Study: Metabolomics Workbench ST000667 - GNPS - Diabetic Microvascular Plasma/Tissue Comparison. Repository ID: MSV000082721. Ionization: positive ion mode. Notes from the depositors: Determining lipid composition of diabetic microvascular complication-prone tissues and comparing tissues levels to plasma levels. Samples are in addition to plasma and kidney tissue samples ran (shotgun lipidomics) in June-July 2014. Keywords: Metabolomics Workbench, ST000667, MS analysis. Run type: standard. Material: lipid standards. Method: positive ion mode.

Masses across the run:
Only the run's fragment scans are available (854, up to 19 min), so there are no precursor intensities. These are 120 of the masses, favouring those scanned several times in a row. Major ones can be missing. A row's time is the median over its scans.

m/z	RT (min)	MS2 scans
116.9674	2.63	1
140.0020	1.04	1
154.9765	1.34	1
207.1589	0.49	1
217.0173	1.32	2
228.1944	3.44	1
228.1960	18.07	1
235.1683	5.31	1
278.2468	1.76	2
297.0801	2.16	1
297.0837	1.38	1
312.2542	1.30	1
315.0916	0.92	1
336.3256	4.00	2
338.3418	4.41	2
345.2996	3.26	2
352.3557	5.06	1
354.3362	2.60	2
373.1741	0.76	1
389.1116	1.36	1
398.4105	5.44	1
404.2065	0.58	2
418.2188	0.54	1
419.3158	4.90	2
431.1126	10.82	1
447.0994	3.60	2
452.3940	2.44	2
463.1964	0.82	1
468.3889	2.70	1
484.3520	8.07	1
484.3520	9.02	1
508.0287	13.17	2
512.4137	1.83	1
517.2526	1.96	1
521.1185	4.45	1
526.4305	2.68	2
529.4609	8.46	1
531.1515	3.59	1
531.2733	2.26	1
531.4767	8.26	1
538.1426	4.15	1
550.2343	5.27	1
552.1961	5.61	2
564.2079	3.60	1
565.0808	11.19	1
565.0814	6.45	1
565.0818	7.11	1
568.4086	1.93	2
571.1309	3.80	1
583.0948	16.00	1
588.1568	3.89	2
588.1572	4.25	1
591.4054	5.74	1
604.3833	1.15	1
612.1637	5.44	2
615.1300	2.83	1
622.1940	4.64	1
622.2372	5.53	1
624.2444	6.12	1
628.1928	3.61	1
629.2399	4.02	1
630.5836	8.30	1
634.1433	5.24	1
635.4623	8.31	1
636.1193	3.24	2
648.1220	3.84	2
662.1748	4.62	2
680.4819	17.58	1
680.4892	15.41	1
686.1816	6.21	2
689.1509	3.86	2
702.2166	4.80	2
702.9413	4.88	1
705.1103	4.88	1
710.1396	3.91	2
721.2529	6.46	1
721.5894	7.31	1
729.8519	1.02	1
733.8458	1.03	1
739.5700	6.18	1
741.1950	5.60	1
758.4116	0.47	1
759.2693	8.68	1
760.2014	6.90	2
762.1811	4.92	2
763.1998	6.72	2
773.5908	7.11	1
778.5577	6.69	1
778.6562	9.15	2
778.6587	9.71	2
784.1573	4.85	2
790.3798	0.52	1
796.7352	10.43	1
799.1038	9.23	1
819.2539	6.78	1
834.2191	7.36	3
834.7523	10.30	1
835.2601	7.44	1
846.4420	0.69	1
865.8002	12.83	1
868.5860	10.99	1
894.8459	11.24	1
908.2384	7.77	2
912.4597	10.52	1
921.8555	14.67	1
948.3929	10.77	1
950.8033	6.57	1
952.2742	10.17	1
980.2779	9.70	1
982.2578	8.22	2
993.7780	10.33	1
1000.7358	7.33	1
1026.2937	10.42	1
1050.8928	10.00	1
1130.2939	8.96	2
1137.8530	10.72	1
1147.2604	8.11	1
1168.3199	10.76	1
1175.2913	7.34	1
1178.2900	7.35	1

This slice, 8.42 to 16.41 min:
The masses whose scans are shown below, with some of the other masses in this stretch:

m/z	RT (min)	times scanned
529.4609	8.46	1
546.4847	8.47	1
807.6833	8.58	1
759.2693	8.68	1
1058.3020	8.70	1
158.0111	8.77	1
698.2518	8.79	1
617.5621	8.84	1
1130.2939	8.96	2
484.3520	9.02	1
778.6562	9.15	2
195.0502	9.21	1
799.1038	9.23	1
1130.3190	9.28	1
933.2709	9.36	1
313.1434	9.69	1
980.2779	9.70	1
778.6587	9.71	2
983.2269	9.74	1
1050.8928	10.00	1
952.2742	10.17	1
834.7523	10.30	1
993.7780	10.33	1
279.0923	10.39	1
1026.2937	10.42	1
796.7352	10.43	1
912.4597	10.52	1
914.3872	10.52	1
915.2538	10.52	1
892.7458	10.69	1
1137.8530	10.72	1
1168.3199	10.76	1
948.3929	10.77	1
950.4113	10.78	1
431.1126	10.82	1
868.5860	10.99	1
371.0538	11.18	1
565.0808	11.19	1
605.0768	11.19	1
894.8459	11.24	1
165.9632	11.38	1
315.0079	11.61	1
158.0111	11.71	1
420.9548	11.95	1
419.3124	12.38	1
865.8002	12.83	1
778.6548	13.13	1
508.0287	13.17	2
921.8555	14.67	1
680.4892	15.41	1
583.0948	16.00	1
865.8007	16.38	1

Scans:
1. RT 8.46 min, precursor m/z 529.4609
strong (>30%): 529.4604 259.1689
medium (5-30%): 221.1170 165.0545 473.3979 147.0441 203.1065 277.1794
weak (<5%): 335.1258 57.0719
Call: [M+H]+ of C35H60O3; a weak lead is CCCCCCCCCCCCCCCCCCOC(=O)C=Cc1cc(C(C)(C)C)c(O)c(C(C)(C)C)c1 or something close to it. (p = 0.69). Likely class: Fatty Acyls.
Peak assignments: 147.0441 C9H7O2+; 165.0545 C9H9O3+; 203.1065 C13H15O2+; 221.1170 C13H17O3+; 259.1689 C17H23O2+; 277.1794 C17H25O3+; 473.3979 C31H53O3+; 529.4604 C35H61O3+ (precursor)

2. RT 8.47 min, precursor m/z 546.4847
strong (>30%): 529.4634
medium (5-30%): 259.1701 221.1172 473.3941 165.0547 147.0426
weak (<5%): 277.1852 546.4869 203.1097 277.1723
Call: Appears at about the same time as scan 1, and the two masses fit one molecule, C35H60O3, as [M+H]+ there and [M+NH4]+ here. [M+NH4]+ of C35H60O3; a weak lead is CCCCCCCCCCCCCCCCCCOC(=O)C=Cc1cc(C(C)(C)C)c(O)c(C(C)(C)C)c1 or something close to it. (p = 0.67).
Peak assignments: 165.0547 C9H9O3+; 221.1172 C13H17O3+; 259.1701 C17H23O2+; 529.4634 C35H61O3+; 546.4869 C35H64NO3+ (precursor)

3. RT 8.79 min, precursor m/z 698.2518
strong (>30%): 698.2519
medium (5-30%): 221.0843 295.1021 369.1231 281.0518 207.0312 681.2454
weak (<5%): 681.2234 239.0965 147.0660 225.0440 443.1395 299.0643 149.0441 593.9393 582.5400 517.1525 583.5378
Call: Reads as siloxane background ion. (p = 0.95)

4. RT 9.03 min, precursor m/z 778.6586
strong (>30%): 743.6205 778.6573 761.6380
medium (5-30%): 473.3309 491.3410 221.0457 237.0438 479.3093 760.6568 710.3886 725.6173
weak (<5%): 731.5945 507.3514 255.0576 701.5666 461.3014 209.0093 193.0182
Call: Precursor loses NH3 to 761.6380, H2O + NH3 to 743.6205. No formula scored well. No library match.

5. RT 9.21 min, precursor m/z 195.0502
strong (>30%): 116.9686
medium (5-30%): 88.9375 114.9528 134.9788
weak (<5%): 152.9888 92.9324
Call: Reads as inorganic or metal-containing ion. (p = 0.80)

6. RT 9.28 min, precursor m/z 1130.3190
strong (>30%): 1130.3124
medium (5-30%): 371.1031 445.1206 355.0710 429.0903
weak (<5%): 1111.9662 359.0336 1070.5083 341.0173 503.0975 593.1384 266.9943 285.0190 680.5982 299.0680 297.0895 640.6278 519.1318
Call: Reads as siloxane background ion. (p = 0.95)

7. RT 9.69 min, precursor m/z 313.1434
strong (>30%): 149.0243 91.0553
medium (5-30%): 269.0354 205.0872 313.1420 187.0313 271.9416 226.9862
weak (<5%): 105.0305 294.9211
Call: [M+H]+ of C19H20O4; probably Benzyl butyl phthalate, CCCCOC(=O)c1ccccc1C(=O)OCc1ccccc1 or a near isomer. (p = 0.79). Likely class: Benzene and substituted derivatives.
Peak assignments: 91.0553 C7H7+; 149.0243 C8H5O3+; 205.0872 C12H13O3+; 313.1420 C19H21O4+ (precursor)
Chance of each structure for C19H20O4 [M+H]+: Benzyl butyl phthalate, CCCCOC(=O)c1ccccc1C(=O)OCc1ccccc1 0.44; not listed 0.56

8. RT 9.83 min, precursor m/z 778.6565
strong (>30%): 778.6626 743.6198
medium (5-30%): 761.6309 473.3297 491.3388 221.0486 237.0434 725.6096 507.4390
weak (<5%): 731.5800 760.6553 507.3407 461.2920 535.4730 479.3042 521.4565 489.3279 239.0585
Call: Precursor loses NH3 to 761.6309, H2O + NH3 to 743.6198. No formula scored well. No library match.

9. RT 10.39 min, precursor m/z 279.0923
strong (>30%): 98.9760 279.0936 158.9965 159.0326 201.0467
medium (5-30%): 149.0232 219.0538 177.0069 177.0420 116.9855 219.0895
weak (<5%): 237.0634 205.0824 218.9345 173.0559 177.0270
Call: Reads as metal adduct ion. (p = 0.56)

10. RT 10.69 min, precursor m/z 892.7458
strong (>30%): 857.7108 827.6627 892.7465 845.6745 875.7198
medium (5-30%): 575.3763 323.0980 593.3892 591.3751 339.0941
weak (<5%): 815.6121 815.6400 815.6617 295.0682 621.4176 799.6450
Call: Precursor loses NH3 to 875.7198, H2O + NH3 to 857.7108. No formula scored well. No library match.

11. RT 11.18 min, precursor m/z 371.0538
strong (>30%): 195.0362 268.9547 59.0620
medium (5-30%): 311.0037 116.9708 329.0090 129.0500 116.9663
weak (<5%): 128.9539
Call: Reads as metal adduct ion. A better scan would help confirm this. (p = 0.75)

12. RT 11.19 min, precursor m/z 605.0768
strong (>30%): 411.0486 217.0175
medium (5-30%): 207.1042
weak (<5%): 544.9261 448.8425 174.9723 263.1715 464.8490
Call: Ranked ion formulas (unconfirmed): C18H27N2O17P2+ 0.11. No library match.

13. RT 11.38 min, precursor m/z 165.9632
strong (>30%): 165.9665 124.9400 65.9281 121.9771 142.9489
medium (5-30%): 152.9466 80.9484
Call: Reads as inorganic or metal-containing ion. (p = 0.80)

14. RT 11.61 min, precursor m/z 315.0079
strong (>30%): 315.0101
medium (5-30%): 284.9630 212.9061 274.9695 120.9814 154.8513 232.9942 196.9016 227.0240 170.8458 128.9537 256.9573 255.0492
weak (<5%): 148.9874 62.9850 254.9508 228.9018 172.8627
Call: Reads as inorganic or metal-containing ion. (p = 0.80)

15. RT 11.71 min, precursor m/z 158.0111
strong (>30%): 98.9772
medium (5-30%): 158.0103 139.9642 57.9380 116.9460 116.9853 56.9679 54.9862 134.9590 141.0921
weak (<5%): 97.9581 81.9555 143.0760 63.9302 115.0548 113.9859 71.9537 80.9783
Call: Reads as inorganic or metal-containing ion. (p = 0.80)

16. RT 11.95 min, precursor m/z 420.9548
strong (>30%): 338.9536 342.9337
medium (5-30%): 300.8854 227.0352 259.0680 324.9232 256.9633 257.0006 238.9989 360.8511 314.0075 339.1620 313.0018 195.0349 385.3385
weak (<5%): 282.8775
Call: Reads as inorganic or metal-containing ion. (p = 0.80)

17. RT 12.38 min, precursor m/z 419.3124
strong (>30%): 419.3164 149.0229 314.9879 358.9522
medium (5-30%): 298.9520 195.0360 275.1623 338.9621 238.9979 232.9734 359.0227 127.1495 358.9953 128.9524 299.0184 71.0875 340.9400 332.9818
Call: By mass alone: 127.1495 C9H19+. No formula scored well. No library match.

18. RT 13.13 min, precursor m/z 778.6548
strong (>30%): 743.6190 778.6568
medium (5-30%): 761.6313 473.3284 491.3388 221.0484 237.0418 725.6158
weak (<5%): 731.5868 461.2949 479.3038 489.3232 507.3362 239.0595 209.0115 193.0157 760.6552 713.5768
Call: Precursor loses NH3 to 761.6313, H2O + NH3 to 743.6190. No formula scored well. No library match.

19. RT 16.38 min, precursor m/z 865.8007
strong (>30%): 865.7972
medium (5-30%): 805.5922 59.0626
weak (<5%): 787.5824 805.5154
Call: Ion formula probably C53H105N2O6+. This ion alone may not settle the call.

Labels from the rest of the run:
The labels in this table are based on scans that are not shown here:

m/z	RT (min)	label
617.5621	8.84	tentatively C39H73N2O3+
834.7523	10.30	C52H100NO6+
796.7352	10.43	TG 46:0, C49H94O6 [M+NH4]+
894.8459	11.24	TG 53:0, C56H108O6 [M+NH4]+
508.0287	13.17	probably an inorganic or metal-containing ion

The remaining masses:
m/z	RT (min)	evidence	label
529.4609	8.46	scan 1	tentatively CCCCCCCCCCCCCCCCCCOC(=O)C=Cc1cc(C(C)(C)C)c(O)c(C(C)(C)C)c1 or an isomer, C35H60O3 [M+H]+, usually a lab contaminant
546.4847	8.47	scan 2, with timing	probably [M+NH4]+ of the molecule that gives 529.4609 (C35H60O3), usually a lab contaminant
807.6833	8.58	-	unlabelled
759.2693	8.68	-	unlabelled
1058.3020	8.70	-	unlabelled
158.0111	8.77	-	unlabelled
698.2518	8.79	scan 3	probably a siloxane background ion
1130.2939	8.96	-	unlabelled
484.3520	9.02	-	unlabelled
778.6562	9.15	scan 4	unlabelled
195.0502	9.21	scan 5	probably an inorganic or metal-containing ion
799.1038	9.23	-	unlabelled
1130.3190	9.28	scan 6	probably a siloxane background ion
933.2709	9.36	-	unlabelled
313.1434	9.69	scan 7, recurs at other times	likely Benzyl butyl phthalate or an isomer, C19H20O4 [M+H]+, usually a lab contaminant (perhaps background, or a peak's tail)
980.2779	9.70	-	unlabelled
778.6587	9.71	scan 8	unlabelled
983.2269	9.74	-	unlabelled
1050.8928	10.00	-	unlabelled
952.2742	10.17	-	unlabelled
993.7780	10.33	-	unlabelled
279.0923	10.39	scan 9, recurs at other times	probably a metal adduct ion (perhaps background, or a peak's tail)
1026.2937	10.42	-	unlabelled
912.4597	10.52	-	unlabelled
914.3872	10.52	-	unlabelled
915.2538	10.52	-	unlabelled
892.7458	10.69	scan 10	unlabelled
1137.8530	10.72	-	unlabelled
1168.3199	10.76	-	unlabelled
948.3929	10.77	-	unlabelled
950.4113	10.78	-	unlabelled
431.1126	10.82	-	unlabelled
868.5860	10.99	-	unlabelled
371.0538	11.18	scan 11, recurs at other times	probably a metal adduct ion (perhaps background, or a peak's tail)
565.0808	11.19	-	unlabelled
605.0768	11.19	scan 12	unlabelled
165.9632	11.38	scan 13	probably an inorganic or metal-containing ion
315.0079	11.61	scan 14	probably an inorganic or metal-containing ion
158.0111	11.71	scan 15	probably an inorganic or metal-containing ion
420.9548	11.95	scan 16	probably an inorganic or metal-containing ion
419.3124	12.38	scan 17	unlabelled
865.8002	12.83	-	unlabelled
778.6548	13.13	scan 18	unlabelled
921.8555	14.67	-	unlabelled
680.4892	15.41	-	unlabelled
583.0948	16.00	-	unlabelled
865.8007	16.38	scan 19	tentatively C53H105N2O6+

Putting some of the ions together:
- At 8.46 min, 2 masses probably come from one molecule, tentatively CCCCCCCCCCCCCCCCCCOC(=O)C=Cc1cc(C(C)(C)C)c(O)c(C(C)(C)C)c1 or an isomer (C35H60O3), usually a lab contaminant: 529.4609 [M+H]+ and 546.4847 [M+NH4]+.